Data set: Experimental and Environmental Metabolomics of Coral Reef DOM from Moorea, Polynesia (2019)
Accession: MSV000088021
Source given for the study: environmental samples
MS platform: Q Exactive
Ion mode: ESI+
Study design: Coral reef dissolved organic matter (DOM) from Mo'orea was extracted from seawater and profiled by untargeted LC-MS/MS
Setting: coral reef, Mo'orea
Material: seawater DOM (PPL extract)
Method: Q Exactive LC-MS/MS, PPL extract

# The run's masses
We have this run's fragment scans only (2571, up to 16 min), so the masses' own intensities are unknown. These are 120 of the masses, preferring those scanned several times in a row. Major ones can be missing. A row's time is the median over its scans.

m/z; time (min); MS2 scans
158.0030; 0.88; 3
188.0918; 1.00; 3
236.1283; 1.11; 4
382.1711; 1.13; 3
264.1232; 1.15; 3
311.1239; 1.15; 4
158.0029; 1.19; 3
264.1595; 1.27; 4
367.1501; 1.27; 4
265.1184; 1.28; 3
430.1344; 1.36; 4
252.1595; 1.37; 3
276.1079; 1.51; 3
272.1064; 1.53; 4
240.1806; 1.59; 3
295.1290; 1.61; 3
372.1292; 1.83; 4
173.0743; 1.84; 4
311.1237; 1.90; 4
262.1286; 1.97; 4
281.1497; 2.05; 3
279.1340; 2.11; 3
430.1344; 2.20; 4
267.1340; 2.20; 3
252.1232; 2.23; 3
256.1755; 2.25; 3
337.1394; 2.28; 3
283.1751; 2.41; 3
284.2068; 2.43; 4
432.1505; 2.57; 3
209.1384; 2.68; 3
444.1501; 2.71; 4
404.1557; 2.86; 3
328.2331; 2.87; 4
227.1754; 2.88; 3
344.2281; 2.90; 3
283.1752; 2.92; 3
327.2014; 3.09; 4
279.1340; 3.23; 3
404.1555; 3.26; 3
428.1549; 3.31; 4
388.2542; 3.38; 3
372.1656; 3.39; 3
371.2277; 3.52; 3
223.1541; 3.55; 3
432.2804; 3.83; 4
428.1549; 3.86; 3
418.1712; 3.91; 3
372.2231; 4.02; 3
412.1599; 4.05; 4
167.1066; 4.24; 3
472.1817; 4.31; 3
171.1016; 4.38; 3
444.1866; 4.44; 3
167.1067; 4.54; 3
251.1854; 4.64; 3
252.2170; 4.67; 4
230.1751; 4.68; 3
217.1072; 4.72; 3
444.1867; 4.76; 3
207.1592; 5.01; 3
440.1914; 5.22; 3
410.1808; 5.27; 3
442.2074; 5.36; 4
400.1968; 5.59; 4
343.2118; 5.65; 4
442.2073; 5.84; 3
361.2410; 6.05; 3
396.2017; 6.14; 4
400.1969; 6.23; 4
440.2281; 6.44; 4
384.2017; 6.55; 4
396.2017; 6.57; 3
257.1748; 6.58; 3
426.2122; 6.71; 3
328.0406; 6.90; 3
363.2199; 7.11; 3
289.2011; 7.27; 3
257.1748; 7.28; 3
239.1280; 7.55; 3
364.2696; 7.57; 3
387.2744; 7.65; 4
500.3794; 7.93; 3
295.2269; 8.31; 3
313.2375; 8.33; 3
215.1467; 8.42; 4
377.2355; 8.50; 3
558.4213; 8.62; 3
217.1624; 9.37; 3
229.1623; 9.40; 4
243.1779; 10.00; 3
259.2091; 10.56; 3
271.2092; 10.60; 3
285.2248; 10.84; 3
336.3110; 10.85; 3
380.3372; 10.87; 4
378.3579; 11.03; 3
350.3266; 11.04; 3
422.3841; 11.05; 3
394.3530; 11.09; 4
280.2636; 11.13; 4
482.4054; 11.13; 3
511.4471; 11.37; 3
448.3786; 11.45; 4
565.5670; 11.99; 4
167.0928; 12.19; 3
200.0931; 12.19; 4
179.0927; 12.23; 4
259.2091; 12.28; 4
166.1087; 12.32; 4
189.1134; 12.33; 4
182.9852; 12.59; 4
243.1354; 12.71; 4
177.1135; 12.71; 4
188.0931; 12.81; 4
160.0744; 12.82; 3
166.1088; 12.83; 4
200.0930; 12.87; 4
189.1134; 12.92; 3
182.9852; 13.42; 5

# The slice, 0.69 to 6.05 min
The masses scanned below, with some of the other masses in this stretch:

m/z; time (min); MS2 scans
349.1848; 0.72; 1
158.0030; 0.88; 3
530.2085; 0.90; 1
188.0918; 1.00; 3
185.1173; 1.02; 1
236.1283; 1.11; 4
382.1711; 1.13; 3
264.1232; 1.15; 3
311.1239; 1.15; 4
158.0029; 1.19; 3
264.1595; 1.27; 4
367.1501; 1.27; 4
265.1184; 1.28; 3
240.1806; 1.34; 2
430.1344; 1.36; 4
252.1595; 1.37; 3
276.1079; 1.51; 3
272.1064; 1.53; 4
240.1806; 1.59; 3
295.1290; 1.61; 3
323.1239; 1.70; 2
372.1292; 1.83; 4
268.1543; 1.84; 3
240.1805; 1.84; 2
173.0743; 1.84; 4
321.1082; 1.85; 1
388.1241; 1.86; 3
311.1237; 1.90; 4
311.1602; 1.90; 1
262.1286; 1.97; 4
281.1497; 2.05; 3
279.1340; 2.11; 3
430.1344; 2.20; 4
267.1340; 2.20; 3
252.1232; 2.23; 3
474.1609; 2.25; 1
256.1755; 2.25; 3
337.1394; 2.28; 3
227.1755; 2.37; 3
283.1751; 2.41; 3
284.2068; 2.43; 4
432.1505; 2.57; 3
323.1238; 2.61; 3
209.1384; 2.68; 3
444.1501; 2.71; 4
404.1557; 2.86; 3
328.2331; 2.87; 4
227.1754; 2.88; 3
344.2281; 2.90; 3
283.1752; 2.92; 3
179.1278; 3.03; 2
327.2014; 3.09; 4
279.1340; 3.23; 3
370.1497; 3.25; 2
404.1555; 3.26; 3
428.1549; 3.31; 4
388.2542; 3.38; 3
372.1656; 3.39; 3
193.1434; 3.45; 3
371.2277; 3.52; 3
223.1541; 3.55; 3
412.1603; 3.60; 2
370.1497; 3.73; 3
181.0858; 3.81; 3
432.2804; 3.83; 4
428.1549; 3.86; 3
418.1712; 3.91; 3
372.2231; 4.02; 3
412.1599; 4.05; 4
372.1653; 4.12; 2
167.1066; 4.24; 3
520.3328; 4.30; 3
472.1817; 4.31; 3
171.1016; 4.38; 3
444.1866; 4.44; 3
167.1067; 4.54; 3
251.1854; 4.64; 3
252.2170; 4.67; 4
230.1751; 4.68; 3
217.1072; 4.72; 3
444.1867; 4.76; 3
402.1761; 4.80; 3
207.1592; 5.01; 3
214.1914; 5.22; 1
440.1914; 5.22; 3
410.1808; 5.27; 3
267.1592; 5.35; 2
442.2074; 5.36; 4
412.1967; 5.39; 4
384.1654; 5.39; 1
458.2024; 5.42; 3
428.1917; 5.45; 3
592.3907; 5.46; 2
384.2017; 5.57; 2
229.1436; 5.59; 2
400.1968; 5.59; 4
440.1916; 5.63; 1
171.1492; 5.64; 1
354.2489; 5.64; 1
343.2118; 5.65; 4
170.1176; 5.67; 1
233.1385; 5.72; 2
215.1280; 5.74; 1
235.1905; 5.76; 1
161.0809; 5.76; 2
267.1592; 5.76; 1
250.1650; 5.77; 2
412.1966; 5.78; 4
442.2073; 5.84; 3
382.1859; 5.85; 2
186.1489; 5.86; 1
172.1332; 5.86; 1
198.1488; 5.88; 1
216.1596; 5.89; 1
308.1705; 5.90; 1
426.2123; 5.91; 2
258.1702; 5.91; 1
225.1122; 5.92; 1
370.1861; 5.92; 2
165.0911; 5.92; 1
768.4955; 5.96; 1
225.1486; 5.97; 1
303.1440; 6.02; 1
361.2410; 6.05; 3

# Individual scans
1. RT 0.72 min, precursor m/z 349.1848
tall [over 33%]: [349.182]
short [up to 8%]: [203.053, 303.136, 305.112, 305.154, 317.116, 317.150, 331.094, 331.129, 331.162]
Tentative composition C14H30NaO8+. Another ion of the same compound would help confirm this.

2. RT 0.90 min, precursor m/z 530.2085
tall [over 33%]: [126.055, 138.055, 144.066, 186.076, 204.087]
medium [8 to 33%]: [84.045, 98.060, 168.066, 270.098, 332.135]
Ion C20H36NO15+, likely [M+H]+ of C20H35NO15; structure open. Confidence 0.93.
Chance of each structure for C20H35NO15 [M+H]+: Glycan A-Trisaccharide, CC(=O)NC1C(OC2C(O)C(CO)OC(O)C2OC2OC(C)C(O)C(O)C2O)OC(CO)C(O)C1O (0.21); globo-H, CC(=O)NC1C(O)OC(CO)C(O)C1OC1OC(CO)C(O)C(O)C1OC1OC(C)C(O)C(O)C1O (0.10); Glycan Le-X Trisaccharide, CC(=O)NC1C(O)OC(CO)C(OC2OC(CO)C(O)C(O)C2O)C1OC1OC(C)C(O)C(O)C1O (0.05); Glycan Le-A Trisaccharide, CC(=O)NC1C(O)OC(CO)C(OC2OC(C)C(O)C(O)C2O)C1OC1OC(CO)C(O)C(O)C1O (0.04); something else (0.60)
Peaks: 332.135 C14H22NO8+; 270.098 C12H16NO6+; 204.087 C8H14NO5+; 186.076 C8H12NO4+; 168.066 C8H10NO3+; 144.066 C6H10NO3+; 138.055 C7H8NO2+; 126.055 C6H8NO2+; 98.060 C5H8NO+; 84.045 C4H6NO+

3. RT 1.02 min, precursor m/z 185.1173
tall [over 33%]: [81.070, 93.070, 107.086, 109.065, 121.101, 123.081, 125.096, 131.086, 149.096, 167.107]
Ion C10H17O3+, likely [M+H]+ of C10H16O3; structure open. Confidence 0.88.
Chance of each structure for C10H16O3 [M+H]+: 3-isopropenyl-6-oxoheptanoic acid, C=C(C)C(CCC(C)=O)CC(=O)O (0.14); something else (0.86)
Peaks: 167.107 C10H15O2+ (H2O lost); 149.096 C10H13O+ (2 H2O lost); 131.086 C10H11+ (3 H2O lost); 125.096 C8H13O+ (C2H4O2 lost); 123.081 C8H11O+ (C2H6O2 lost); 121.101 C9H13+ (CH2O2 + H2O lost); 109.065 C7H9O+ (C3H8O2 lost); 107.086 C8H11+ (C2H6O3 lost); 93.070 C7H9+ (C3H8O3 lost); 81.070 C6H9+

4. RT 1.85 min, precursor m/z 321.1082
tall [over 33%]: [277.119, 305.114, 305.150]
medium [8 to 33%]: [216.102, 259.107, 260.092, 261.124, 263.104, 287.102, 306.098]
Tentative composition C15H17N2O6+. May be an in-source fragment.

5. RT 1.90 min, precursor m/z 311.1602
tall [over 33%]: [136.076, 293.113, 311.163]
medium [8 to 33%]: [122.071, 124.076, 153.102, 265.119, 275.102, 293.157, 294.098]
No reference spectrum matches. No confident formula. Precursor loses C2H6O to 265.119. Small ions: 153.102 C8H13N2O+, 136.076 C8H10NO+, 124.076 C7H10NO+, 122.071 C6H8N3+. Commonly read as 136.076 (tyrosine immonium), though other structures fit.

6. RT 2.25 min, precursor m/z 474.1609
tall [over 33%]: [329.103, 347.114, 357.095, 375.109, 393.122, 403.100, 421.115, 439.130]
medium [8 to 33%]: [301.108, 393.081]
Ion C20H28NO12+, likely [M+NH4]+ of C20H24O12; structure open.

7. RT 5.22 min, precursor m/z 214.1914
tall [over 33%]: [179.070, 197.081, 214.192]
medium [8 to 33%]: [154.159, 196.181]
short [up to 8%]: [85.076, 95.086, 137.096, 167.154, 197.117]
Composition C11H24N3O+; not identified further. This scan alone may not settle the call.

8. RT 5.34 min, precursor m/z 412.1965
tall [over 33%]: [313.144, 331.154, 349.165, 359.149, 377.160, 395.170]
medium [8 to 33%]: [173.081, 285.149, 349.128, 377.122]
Ion C20H30NO8+, likely [M+NH4]+ of C20H26O8; structure open. Confidence 0.95.
Peaks: 395.170 C20H27O8+ (NH3 lost); 377.160 C20H25O7+ (H2O + NH3 lost); 359.149 C20H23O6+ (2 H2O + NH3 lost); 349.165 C19H25O6+ (CH5NO2 lost); 349.128 C18H21O7+; 331.154 C19H23O5+; 313.144 C19H21O4+; 285.149 C18H21O3+; 173.081 C8H13O4+

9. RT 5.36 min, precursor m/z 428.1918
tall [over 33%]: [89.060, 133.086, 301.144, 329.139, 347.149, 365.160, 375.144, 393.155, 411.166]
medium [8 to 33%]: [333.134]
Ion C20H30NO9+, likely [M+NH4]+ of C20H26O9; structure open. Confidence 0.96.
Peaks: 411.166 C20H27O9+ (NH3 lost); 393.155 C20H25O8+ (H2O + NH3 lost); 375.144 C20H23O7+ (2 H2O + NH3 lost); 365.160 C19H25O7+ (CH5NO2 lost); 347.149 C19H23O6+; 333.134 C18H21O6+; 329.139 C19H21O5+; 301.144 C18H21O4+; 133.086 C6H13O3+; 89.060 C4H9O2+

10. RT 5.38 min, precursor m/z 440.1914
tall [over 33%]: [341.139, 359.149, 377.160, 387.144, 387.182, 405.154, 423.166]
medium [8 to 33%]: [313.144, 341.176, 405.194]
Ion C21H30NO9+, likely [M+NH4]+ of C21H26O9; structure open. Confidence 0.98.
Peaks: 423.166 C21H27O9+ (NH3 lost); 405.154 C21H25O8+ (H2O + NH3 lost); 387.144 C21H23O7+ (2 H2O + NH3 lost); 377.160 C20H25O7+ (CH5NO2 lost); 359.149 C20H23O6+; 341.139 C20H21O5+; 313.144 C19H21O4+

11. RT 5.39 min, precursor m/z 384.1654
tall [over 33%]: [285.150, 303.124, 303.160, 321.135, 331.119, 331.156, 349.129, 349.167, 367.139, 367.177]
Ion C18H26NO8+, likely [M+NH4]+ of C18H22O8; structure open. Confidence 0.99.
Peaks: 367.139 C18H23O8+ (NH3 lost); 349.129 C18H21O7+ (H2O + NH3 lost); 331.119 C18H19O6+ (2 H2O + NH3 lost); 303.124 C17H19O5+

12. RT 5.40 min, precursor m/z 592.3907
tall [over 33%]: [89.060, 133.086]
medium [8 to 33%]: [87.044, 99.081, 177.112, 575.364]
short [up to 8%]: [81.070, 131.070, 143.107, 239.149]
Ion C26H58NO13+, likely [M+NH4]+ of C26H54O13; structure open. Confidence 0.99.
Peaks: 575.364 C26H55O13+ (NH3 lost); 239.149 C10H23O6+; 177.112 C8H17O4+; 143.107 C8H15O2+; 133.086 C6H13O3+; 131.070 C6H11O3+; 99.081 C6H11O+; 89.060 C4H9O2+; 87.044 C4H7O2+; 81.070 C6H9+

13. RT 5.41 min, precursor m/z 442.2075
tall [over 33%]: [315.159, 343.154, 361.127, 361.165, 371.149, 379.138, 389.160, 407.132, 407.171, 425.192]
Ion C21H32NO9+, likely [M+NH4]+ of C21H28O9; structure open. Confidence 0.97.
Peaks: 407.171 C21H27O8+ (H2O + NH3 lost); 389.160 C21H25O7+ (2 H2O + NH3 lost); 379.138 C19H23O8+; 371.149 C21H23O6+; 361.165 C20H25O6+; 361.127 C19H21O7+; 343.154 C20H23O5+; 315.159 C19H23O4+

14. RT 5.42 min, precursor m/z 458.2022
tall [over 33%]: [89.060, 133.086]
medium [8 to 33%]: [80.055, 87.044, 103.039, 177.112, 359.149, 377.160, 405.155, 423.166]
Ion C21H32NO10+, likely [M+NH4]+ of C21H28O10; structure open. Confidence 0.89.
Peaks: 423.166 C21H27O9+ (H2O + NH3 lost); 405.155 C21H25O8+ (2 H2O + NH3 lost); 377.160 C20H25O7+; 359.149 C20H23O6+; 177.112 C8H17O4+; 133.086 C6H13O3+; 103.039 C4H7O3+; 89.060 C4H9O2+; 87.044 C4H7O2+

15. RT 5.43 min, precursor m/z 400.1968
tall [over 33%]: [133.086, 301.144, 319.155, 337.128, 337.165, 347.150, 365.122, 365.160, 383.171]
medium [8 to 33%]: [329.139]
Ion C19H30NO8+, likely [M+NH4]+ of C19H26O8; structure open. Confidence 0.98.
Peaks: 383.171 C19H27O8+ (NH3 lost); 365.160 C19H25O7+ (H2O + NH3 lost); 347.150 C19H23O6+ (2 H2O + NH3 lost); 337.165 C18H25O6+ (CH5NO2 lost); 337.128 C17H21O7+; 329.139 C19H21O5+; 319.155 C18H23O5+; 301.144 C18H21O4+; 133.086 C6H13O3+

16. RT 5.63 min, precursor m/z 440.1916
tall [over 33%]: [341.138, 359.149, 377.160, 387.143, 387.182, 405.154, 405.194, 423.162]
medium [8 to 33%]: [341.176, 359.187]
Ion C21H30NO9+, likely [M+NH4]+ of C21H26O9; structure open. Confidence 0.97.
Peaks: 405.154 C21H25O8+ (H2O + NH3 lost); 387.143 C21H23O7+ (2 H2O + NH3 lost); 377.160 C20H25O7+ (CH5NO2 lost); 359.149 C20H23O6+; 341.138 C20H21O5+

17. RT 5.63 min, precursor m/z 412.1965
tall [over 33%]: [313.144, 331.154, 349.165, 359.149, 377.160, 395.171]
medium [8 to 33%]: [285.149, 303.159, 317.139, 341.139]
Ion C20H30NO8+, likely [M+NH4]+ of C20H26O8; structure open. Confidence 0.99.
Peaks: 395.171 C20H27O8+ (NH3 lost); 377.160 C20H25O7+ (H2O + NH3 lost); 359.149 C20H23O6+ (2 H2O + NH3 lost); 349.165 C19H25O6+ (CH5NO2 lost); 341.139 C20H21O5+; 331.154 C19H23O5+; 317.139 C18H21O5+; 313.144 C19H21O4+; 303.159 C18H23O4+; 285.149 C18H21O3+

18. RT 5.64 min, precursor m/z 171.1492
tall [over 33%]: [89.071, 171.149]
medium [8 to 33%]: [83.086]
Ion C9H19N2O+, likely [M+H]+ of C9H18N2O; structure open. Confidence 0.94.
Chance of each structure for C9H18N2O [M+H]+: 2-amino-N-cyclohexylpropanamide, CC(N)C(=O)NC1CCCCC1 (0.08); 2-(methylamino)-N-(1-methylcyclopentyl)acetamide, CNCC(=O)NC1(C)CCCC1 (0.04); 1-Cyclohexyl-3-ethylurea, CCNC(=O)NC1CCCCC1 (0.04); something else (0.84)
Peaks: 171.149 C9H19N2O+ precursor; 89.071 C3H9N2O+ (C6H10 lost); 83.086 C6H11+ (C3H8N2O lost)

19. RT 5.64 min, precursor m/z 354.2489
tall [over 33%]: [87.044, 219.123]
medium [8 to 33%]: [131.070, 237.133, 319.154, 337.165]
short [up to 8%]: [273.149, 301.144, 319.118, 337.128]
Ion C16H36NO7+, likely [M+NH4]+ of C16H32O7; structure open. Confidence 0.98.
Peaks: 237.133 C10H21O6+; 131.070 C6H11O3+; 87.044 C4H7O2+

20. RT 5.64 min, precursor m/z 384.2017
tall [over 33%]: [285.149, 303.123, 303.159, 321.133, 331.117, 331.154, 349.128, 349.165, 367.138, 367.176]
Ion C19H30NO7+, likely [M+NH4]+ of C19H26O7; structure open. Confidence 0.98.
Peaks: 367.176 C19H27O7+ (NH3 lost); 349.165 C19H25O6+ (H2O + NH3 lost); 331.154 C19H23O5+ (2 H2O + NH3 lost); 321.133 C17H21O6+; 303.159 C18H23O4+; 303.123 C17H19O5+; 285.149 C18H21O3+

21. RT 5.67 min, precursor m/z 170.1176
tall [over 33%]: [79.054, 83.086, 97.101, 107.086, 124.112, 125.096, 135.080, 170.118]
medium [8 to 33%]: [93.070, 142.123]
Composition C9H16NO2+; not identified further. May be an in-source fragment. Confidence 1.00.
Peaks: 170.118 C9H16NO2+ precursor; 142.123 C8H16NO+ (CO lost); 135.080 C9H11O+ (H2O + NH3 lost); 125.096 C8H13O+ (CH3NO lost); 124.112 C8H14N+ (CH2O2 lost); 107.086 C8H11+ (CH5NO2 lost); 97.101 C7H13+ (C2H3NO2 lost); 93.070 C7H9+ (C2H7NO2 lost); 83.086 C6H11+ (C3H5NO2 lost); 79.054 C6H7+ (C3H9NO2 lost)

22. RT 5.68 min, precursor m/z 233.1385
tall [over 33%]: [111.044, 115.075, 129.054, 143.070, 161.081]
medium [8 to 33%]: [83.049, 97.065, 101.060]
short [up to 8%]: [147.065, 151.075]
Ion C11H21O5+, likely [M+H]+ of C11H20O5; structure open. Confidence 1.00.
Chance of each structure for C11H20O5 [M+H]+: 6-O-(4-hydroxybutyl) 1-O-methyl hexanedioate, COC(=O)CCCCC(=O)OCCCCO (0.15); 7-(4-hydroxybutoxy)-7-oxoheptanoic acid, O=C(O)CCCCCC(=O)OCCCCO (0.15); neopentyl glycol adipate, CC(C)(CO)COC(=O)CCCCC(=O)O (0.03); something else (0.67)
Peaks: 161.081 C7H13O4+ (C4H8O lost); 151.075 C9H11O2+; 143.070 C7H11O3+ (C4H10O2 lost); 129.054 C6H9O3+; 115.075 C6H11O2+; 111.044 C6H7O2+; 101.060 C5H9O2+; 97.065 C6H9O+; 83.049 C5H7O+

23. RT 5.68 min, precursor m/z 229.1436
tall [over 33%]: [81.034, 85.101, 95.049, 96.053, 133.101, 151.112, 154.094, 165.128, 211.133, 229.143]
Ion C12H21O4+, likely [M+H]+ of C12H20O4; structure open. Confidence 0.91.
Peaks: 229.143 C12H21O4+ precursor; 211.133 C12H19O3+ (H2O lost); 165.128 C11H17O+ (CH2O2 + H2O lost); 151.112 C10H15O+ (C2H6O3 lost); 133.101 C10H13+; 95.049 C6H7O+; 85.101 C6H13+; 81.034 C5H5O+

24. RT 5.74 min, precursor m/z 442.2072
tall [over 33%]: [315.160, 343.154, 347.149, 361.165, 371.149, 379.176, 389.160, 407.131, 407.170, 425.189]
Ion C21H32NO9+, likely [M+NH4]+ of C21H28O9; structure open. Confidence 0.96.
Peaks: 407.170 C21H27O8+ (H2O + NH3 lost); 389.160 C21H25O7+ (2 H2O + NH3 lost); 379.176 C20H27O7+ (CH5NO2 lost); 371.149 C21H23O6+; 361.165 C20H25O6+; 347.149 C19H23O6+; 343.154 C20H23O5+; 315.160 C19H23O4+

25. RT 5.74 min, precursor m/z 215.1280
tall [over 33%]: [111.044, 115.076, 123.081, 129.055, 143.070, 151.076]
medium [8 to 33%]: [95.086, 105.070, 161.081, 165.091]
Composition C11H19O4+; not identified further. Confidence 0.99.
Peaks: 165.091 C10H13O2+; 161.081 C7H13O4+ (C4H6 lost); 151.076 C9H11O2+; 143.070 C7H11O3+ (C4H8O lost); 129.055 C6H9O3+ (C5H10O lost); 123.081 C8H11O+ (C3H8O3 lost); 115.076 C6H11O2+; 111.044 C6H7O2+; 105.070 C8H9+; 95.086 C7H11+

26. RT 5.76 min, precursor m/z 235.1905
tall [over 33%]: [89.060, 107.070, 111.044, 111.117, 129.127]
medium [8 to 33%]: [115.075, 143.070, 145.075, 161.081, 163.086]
Ion C12H27O4+, likely [M+H]+ of C12H26O4; structure open. Confidence 0.98.
Chance of each structure for C12H26O4 [M+H]+: 8-[2-(2-hydroxyethoxy)ethoxy]octan-1-ol, OCCCCCCCCOCCOCCO (0.10); something else (0.90)
Peaks: 129.127 C8H17O+; 115.075 C6H11O2+; 111.117 C8H15+; 107.070 C4H11O3+; 89.060 C4H9O2+

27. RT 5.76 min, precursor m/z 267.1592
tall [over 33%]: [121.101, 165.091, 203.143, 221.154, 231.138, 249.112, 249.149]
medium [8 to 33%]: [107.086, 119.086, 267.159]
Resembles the [M+H]+ spectrum of parthenolide (C=C1C(=O)OC2C1CCC(C)=CCCC1(C)OC21, m/z 249.1485); the precursor differs by +H2O. 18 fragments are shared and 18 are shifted. That gives C15H23O4+. Suggests water added: a hydrated form, or a less dehydrated ion of the same compound. The link is tentative.
Peaks: 267.159 C15H23O4+ precursor; 249.149 C15H21O3+ (H2O lost); 231.138 C15H19O2+ (2 H2O lost); 221.154 C14H21O2+ (CH2O2 lost); 203.143 C14H19O+ (CH2O2 + H2O lost); 165.091 C10H13O2+; 121.101 C9H13+; 119.086 C9H11+; 107.086 C8H11+

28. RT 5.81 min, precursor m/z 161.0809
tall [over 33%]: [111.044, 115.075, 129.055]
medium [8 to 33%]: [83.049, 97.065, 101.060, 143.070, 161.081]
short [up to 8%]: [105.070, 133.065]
Composition C7H13O4+; not identified further. May be an in-source fragment. Confidence 1.00.
Peaks: 161.081 C7H13O4+ precursor; 143.070 C7H11O3+ (H2O lost); 129.055 C6H9O3+ (CH4O lost); 115.075 C6H11O2+ (CH2O2 lost); 111.044 C6H7O2+; 101.060 C5H9O2+ (C2H4O2 lost); 97.065 C6H9O+ (CH2O2 + H2O lost); 83.049 C5H7O+ (C2H6O3 lost)

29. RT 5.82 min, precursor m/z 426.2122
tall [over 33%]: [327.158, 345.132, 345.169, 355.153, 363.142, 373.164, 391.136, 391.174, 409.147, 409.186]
Ion C21H32NO8+, likely [M+NH4]+ of C21H28O8; structure open. Confidence 0.97.
Peaks: 409.186 C21H29O8+ (NH3 lost); 391.174 C21H27O7+ (H2O + NH3 lost); 355.153 C21H23O5+; 345.169 C20H25O5+; 327.158 C20H23O4+

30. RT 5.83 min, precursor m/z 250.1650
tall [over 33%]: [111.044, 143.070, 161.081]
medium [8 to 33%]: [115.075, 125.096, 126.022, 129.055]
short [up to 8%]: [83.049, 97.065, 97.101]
Elutes with scan 22, and together they fit one molecule, C11H20O5, as [M+H]+ there and [M+NH4]+ here. So this ion is probably C11H24NO5+.
Chance of each structure for C11H20O5 [M+NH4]+: 7-(4-hydroxybutoxy)-7-oxoheptanoic acid, O=C(O)CCCCCC(=O)OCCCCO (0.11); 6-O-(4-hydroxybutyl) 1-O-methyl hexanedioate, COC(=O)CCCCC(=O)OCCCCO (0.08); something else (0.81)
Peaks: 161.081 C7H13O4+ (C4H11NO lost); 129.055 C6H9O3+; 125.096 C8H13O+; 115.075 C6H11O2+; 111.044 C6H7O2+; 97.065 C6H9O+; 83.049 C5H7O+

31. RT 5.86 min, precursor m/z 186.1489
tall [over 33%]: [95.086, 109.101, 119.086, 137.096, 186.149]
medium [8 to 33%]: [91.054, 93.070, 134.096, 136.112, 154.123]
Composition C10H20NO2+; not identified further. Confidence 1.00.
Peaks: 186.149 C10H20NO2+ precursor; 154.123 C9H16NO+ (CH4O lost); 137.096 C9H13O+; 136.112 C9H14N+; 134.096 C9H12N+; 119.086 C9H11+; 109.101 C8H13+ (C2H7NO2 lost); 95.086 C7H11+ (C3H9NO2 lost); 93.070 C7H9+; 91.054 C7H7+

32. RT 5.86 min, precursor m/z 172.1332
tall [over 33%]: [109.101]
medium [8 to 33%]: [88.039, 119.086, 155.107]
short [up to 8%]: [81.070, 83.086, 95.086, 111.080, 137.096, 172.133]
Ion C9H18NO2+, likely [M+NH4]+ of C9H14O2; structure open. Confidence 0.83.
Peaks: 172.133 C9H18NO2+ precursor; 155.107 C9H15O2+ (NH3 lost); 137.096 C9H13O+ (H2O + NH3 lost); 119.086 C9H11+ (2 H2O + NH3 lost); 111.080 C7H11O+ (C2H7NO lost); 109.101 C8H13+ (CH5NO2 lost); 95.086 C7H11+ (C2H7NO2 lost); 83.086 C6H11+ (C3H7NO2 lost); 81.070 C6H9+ (C3H9NO2 lost)

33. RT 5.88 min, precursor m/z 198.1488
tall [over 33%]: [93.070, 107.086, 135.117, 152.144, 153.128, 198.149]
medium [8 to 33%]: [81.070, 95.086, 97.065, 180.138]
Composition C11H20NO2+; not identified further. Confidence 1.00.
Peaks: 198.149 C11H20NO2+ precursor; 180.138 C11H18NO+ (H2O lost); 153.128 C10H17O+ (CH3NO lost); 152.144 C10H18N+ (CH2O2 lost); 135.117 C10H15+ (CH5NO2 lost); 107.086 C8H11+ (C3H9NO2 lost); 97.065 C6H9O+; 95.086 C7H11+; 93.070 C7H9+; 81.070 C6H9+

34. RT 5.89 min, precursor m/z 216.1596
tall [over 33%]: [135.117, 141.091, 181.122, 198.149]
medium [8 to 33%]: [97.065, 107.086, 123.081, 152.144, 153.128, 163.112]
Ion C11H22NO3+, likely [M+H]+ of C11H21NO3; structure open. Confidence 0.95.
Chance of each structure for C11H21NO3 [M+H]+: 11-amino-11-oxoundecanoic acid, NC(=O)CCCCCCCCCC(=O)O (in silico) (0.19); 11-amino-2-oxoundecanoic acid, NCCCCCCCCCC(=O)C(=O)O (0.03); something else (0.78)
Peaks: 198.149 C11H20NO2+ (H2O lost); 181.122 C11H17O2+ (H2O + NH3 lost); 163.112 C11H15O+ (2 H2O + NH3 lost); 153.128 C10H17O+ (CH5NO2 lost); 152.144 C10H18N+ (CH2O2 + H2O lost); 141.091 C8H13O2+ (C3H9NO lost); 135.117 C10H15+; 123.081 C8H11O+; 107.086 C8H11+; 97.065 C6H9O+

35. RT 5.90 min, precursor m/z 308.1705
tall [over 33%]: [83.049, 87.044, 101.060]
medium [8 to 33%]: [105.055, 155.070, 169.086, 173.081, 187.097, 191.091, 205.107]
Ion C13H26NO7+, likely [M+NH4]+ of C13H22O7; structure open. Confidence 1.00.
Chance of each structure for C13H22O7 [M+NH4]+: COC(=O)CC(C)OC(=O)CC(C)OC(=O)CC(C)O (0.13); 3-[3-(4-hydroxybutanoyloxy)pentanoyloxy]butanoic acid, CCC(CC(=O)OC(C)CC(=O)O)OC(=O)CCCO (0.04); something else (0.83)
Peaks: 205.107 C9H17O5+; 191.091 C8H15O5+; 187.097 C9H15O4+; 173.081 C8H13O4+; 169.086 C9H13O3+; 155.070 C8H11O3+; 105.055 C4H9O3+; 101.060 C5H9O2+; 87.044 C4H7O2+; 83.049 C5H7O+

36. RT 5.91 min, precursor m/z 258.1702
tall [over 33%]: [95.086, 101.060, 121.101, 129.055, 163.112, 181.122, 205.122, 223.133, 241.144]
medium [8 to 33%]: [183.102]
Composition C13H24NO4+; not identified further. Confidence 1.00.
Peaks: 241.144 C13H21O4+ (NH3 lost); 223.133 C13H19O3+ (H2O + NH3 lost); 205.122 C13H17O2+ (2 H2O + NH3 lost); 183.102 C10H15O3+ (C3H9NO lost); 181.122 C11H17O2+ (C2H7NO2 lost); 163.112 C11H15O+; 129.055 C6H9O3+; 121.101 C9H13+; 101.060 C5H9O2+; 95.086 C7H11+

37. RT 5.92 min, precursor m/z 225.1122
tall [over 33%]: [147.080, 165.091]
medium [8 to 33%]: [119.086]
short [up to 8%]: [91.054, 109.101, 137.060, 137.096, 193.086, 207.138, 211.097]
Ion C12H17O4+, likely [M+H]+ of C12H16O4; structure open. Confidence 0.95.
Peaks: 211.097 C11H15O4+ (CH2 lost); 193.086 C11H13O3+ (CH4O lost); 165.091 C10H13O2+ (C2H4O2 lost); 147.080 C10H11O+ (C2H6O3 lost); 137.096 C9H13O+ (C3H4O3 lost); 137.060 C8H9O2+ (C4H8O2 lost); 119.086 C9H11+; 109.101 C8H13+; 91.054 C7H7+

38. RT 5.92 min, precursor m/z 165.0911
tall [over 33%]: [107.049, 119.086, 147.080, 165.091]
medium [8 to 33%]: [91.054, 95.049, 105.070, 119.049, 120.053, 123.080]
Composition C10H13O2+; not identified further. Confidence 1.00.
Peaks: 165.091 C10H13O2+ precursor; 147.080 C10H11O+ (H2O lost); 123.080 C8H11O+ (C2H2O lost); 119.086 C9H11+ (CH2O2 lost); 119.049 C8H7O+ (C2H6O lost); 107.049 C7H7O+ (C3H6O lost); 105.070 C8H9+ (C2H4O2 lost); 95.049 C6H7O+ (C4H6O lost); 91.054 C7H7+ (C3H6O2 lost)

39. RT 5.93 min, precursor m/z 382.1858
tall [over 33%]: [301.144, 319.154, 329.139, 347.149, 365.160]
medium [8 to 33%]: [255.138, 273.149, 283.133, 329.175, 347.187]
Ion C19H28NO7+, likely [M+NH4]+ of C19H24O7; structure open. Confidence 0.97.
Peaks: 365.160 C19H25O7+ (NH3 lost); 347.149 C19H23O6+ (H2O + NH3 lost); 329.139 C19H21O5+ (2 H2O + NH3 lost); 319.154 C18H23O5+ (CH5NO2 lost); 301.144 C18H21O4+; 283.133 C18H19O3+; 273.149 C17H21O3+; 255.138 C17H19O2+

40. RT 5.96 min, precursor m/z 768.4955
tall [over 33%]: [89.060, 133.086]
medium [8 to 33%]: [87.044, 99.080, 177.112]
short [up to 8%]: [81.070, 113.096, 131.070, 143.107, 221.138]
Ion C34H74NO17+, likely [M+NH4]+ of C34H70O17; structure open. Confidence 0.92.
Chance of each structure for C34H70O17 [M+NH4]+: CCC(CO)(COCCOCCOCCOCCOCCOCCOCCO)COCCOCCOCCOCCOCCOCCOCCO (in silico) (0.07); CCC(COCCOCCOCCOCCO)(COCCOCCOCCOCCOCCO)COCCOCCOCCOCCOCCO (in silico) (0.04); something else (0.89)
Peaks: 177.112 C8H17O4+; 143.107 C8H15O2+; 133.086 C6H13O3+; 131.070 C6H11O3+; 113.096 C7H13O+; 99.080 C6H11O+; 89.060 C4H9O2+; 87.044 C4H7O2+; 81.070 C6H9+

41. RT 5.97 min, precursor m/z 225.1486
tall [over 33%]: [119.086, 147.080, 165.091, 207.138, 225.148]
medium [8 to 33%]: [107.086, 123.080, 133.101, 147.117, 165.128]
Ion C13H21O3+, likely [M+H]+ of C13H20O3; structure open. Confidence 0.76.
Peaks: 225.148 C13H21O3+ precursor; 207.138 C13H19O2+ (H2O lost); 165.128 C11H17O+ (C2H4O2 lost); 165.091 C10H13O2+ (C3H8O lost); 147.117 C11H15+ (C2H6O3 lost); 147.080 C10H11O+; 133.101 C10H13+ (C3H8O3 lost); 123.080 C8H11O+; 119.086 C9H11+; 107.086 C8H11+

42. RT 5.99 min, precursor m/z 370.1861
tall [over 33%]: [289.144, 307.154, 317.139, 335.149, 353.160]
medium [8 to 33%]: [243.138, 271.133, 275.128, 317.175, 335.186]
Ion C18H28NO7+, likely [M+NH4]+ of C18H24O7; structure open. Confidence 0.98.
Peaks: 353.160 C18H25O7+ (NH3 lost); 335.149 C18H23O6+ (H2O + NH3 lost); 317.139 C18H21O5+ (2 H2O + NH3 lost); 307.154 C17H23O5+ (CH5NO2 lost); 289.144 C17H21O4+; 275.128 C16H19O4+; 271.133 C17H19O3+; 243.138 C16H19O2+

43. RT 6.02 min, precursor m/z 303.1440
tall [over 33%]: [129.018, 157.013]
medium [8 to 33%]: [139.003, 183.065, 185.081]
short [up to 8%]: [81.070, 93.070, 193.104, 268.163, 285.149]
Ion C14H23O7+, likely [M+H]+ of C14H22O7; structure open. Confidence 0.86. Likely class: Carboxylic acids and derivatives.
Peaks: 185.081 C9H13O4+; 183.065 C9H11O4+; 157.013 C6H5O5+; 129.018 C5H5O4+; 93.070 C7H9+; 81.070 C6H9+

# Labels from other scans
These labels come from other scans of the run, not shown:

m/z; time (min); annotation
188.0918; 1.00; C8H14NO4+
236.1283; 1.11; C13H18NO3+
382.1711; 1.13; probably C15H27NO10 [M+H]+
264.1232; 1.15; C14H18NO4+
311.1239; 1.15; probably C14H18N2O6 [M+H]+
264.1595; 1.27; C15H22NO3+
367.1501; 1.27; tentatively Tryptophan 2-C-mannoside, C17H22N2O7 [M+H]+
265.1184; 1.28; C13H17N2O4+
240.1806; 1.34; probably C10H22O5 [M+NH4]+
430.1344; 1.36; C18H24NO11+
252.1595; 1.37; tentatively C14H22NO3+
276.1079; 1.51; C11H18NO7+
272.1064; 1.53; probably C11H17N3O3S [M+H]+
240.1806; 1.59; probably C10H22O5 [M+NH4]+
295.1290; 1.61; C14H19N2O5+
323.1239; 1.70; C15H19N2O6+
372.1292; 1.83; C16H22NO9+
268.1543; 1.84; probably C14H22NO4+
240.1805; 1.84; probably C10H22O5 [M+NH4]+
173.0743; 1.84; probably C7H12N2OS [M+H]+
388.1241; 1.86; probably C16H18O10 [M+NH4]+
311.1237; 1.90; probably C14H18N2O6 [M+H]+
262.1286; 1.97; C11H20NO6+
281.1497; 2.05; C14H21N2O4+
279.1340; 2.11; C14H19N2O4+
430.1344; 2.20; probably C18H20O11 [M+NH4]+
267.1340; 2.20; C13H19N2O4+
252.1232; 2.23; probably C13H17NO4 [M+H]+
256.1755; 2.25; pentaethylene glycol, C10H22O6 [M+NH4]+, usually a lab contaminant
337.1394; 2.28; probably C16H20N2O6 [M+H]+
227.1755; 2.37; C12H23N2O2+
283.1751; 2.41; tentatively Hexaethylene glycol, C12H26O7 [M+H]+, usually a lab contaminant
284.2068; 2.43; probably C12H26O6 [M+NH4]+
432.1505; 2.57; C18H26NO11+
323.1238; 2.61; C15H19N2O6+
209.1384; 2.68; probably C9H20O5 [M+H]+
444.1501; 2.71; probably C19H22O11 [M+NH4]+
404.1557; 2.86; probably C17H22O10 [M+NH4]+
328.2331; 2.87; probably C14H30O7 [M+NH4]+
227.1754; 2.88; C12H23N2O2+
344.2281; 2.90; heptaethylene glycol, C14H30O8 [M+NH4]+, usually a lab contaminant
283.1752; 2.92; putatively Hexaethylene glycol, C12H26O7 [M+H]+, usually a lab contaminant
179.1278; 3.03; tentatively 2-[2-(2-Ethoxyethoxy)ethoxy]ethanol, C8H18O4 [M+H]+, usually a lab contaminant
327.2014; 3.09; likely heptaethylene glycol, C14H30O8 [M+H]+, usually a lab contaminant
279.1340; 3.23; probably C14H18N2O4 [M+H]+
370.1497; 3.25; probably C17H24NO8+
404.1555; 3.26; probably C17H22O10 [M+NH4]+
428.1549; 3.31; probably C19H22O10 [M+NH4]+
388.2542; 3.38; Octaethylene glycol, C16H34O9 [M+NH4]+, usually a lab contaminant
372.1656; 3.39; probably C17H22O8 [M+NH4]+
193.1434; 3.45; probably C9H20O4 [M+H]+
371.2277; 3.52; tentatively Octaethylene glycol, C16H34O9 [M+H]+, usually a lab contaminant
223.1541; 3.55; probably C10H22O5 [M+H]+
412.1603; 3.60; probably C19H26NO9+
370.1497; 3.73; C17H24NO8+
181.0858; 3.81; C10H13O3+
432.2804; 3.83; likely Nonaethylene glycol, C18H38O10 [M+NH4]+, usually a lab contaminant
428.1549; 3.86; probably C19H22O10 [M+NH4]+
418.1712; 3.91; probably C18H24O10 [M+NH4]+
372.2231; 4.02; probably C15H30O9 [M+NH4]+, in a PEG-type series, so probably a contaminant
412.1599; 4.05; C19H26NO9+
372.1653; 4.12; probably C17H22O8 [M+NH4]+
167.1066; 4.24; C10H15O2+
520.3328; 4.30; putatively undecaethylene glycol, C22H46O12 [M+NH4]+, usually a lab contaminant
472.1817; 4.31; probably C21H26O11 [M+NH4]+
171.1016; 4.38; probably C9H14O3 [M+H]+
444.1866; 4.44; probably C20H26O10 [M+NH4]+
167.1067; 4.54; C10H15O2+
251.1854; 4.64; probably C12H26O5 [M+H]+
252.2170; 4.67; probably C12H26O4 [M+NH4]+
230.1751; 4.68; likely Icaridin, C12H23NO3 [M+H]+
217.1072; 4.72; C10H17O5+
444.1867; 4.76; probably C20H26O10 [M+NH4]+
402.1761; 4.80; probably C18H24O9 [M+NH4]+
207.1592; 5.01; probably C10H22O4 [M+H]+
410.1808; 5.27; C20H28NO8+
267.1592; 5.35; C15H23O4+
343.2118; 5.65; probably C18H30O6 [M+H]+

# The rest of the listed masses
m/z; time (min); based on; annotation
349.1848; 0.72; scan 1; tentatively C14H30NaO8+
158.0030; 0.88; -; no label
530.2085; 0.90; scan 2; probably C20H35NO15 [M+H]+
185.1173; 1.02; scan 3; probably C10H16O3 [M+H]+
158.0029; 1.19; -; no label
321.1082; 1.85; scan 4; tentatively C15H17N2O6+
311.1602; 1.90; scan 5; no label
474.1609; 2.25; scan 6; probably C20H24O12 [M+NH4]+
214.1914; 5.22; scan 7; probably C11H24N3O+
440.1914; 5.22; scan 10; probably C21H26O9 [M+NH4]+
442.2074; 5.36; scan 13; probably C21H28O9 [M+NH4]+
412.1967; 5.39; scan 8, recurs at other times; probably C20H26O8 [M+NH4]+ (perhaps background, or a peak's tail)
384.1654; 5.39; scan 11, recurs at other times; probably C18H22O8 [M+NH4]+ (perhaps background, or a peak's tail)
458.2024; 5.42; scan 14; probably C21H28O10 [M+NH4]+
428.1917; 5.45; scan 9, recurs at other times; probably C20H26O9 [M+NH4]+ (perhaps background, or a peak's tail)
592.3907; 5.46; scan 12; probably C26H54O13 [M+NH4]+, in a PEG-type series, so probably a contaminant
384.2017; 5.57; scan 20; probably C19H26O7 [M+NH4]+
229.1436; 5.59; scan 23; probably C12H20O4 [M+H]+
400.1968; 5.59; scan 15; probably C19H26O8 [M+NH4]+
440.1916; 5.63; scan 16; probably C21H26O9 [M+NH4]+
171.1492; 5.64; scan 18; probably C9H18N2O [M+H]+
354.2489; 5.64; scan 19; probably C16H32O7 [M+NH4]+
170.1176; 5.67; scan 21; C9H16NO2+
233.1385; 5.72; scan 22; probably C11H20O5 [M+H]+
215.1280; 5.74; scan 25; C11H19O4+
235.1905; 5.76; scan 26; probably C12H26O4 [M+H]+
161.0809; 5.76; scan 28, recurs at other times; C7H13O4+ (perhaps background, or a peak's tail)
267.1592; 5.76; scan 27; C15H23O4+
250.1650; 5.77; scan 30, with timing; probably [M+NH4]+ of the molecule that gives 233.1385 (C11H20O5)
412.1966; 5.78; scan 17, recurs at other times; probably C20H26O8 [M+NH4]+ (perhaps background, or a peak's tail)
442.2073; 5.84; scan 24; probably C21H28O9 [M+NH4]+
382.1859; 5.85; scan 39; probably C19H24O7 [M+NH4]+
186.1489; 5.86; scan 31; C10H20NO2+
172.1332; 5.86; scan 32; probably C9H14O2 [M+NH4]+
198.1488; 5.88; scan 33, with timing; probably [M+H-H2O]+ of the molecule that gives 216.1596 (C11H21NO3)
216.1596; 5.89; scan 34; probably C11H21NO3 [M+H]+
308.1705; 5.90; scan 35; probably C13H22O7 [M+NH4]+
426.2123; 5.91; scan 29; probably C21H28O8 [M+NH4]+
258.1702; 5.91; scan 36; C13H24NO4+
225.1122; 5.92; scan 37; probably C12H16O4 [M+H]+
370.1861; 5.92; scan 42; probably C18H24O7 [M+NH4]+
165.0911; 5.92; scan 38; C10H13O2+
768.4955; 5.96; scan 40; probably C34H70O17 [M+NH4]+, in a PEG-type series, so probably a contaminant
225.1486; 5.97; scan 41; probably C13H20O3 [M+H]+
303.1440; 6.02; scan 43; probably C14H22O7 [M+H]+
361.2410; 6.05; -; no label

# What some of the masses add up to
- At 5.72 min, 2 masses probably come from one molecule, C11H20O5: 233.1385 [M+H]+ and 250.1650 [M+NH4]+.
- At 5.89 min, 2 masses probably come from one molecule, C11H21NO3: 216.1596 [M+H]+ and 198.1488 [M+H-H2O]+.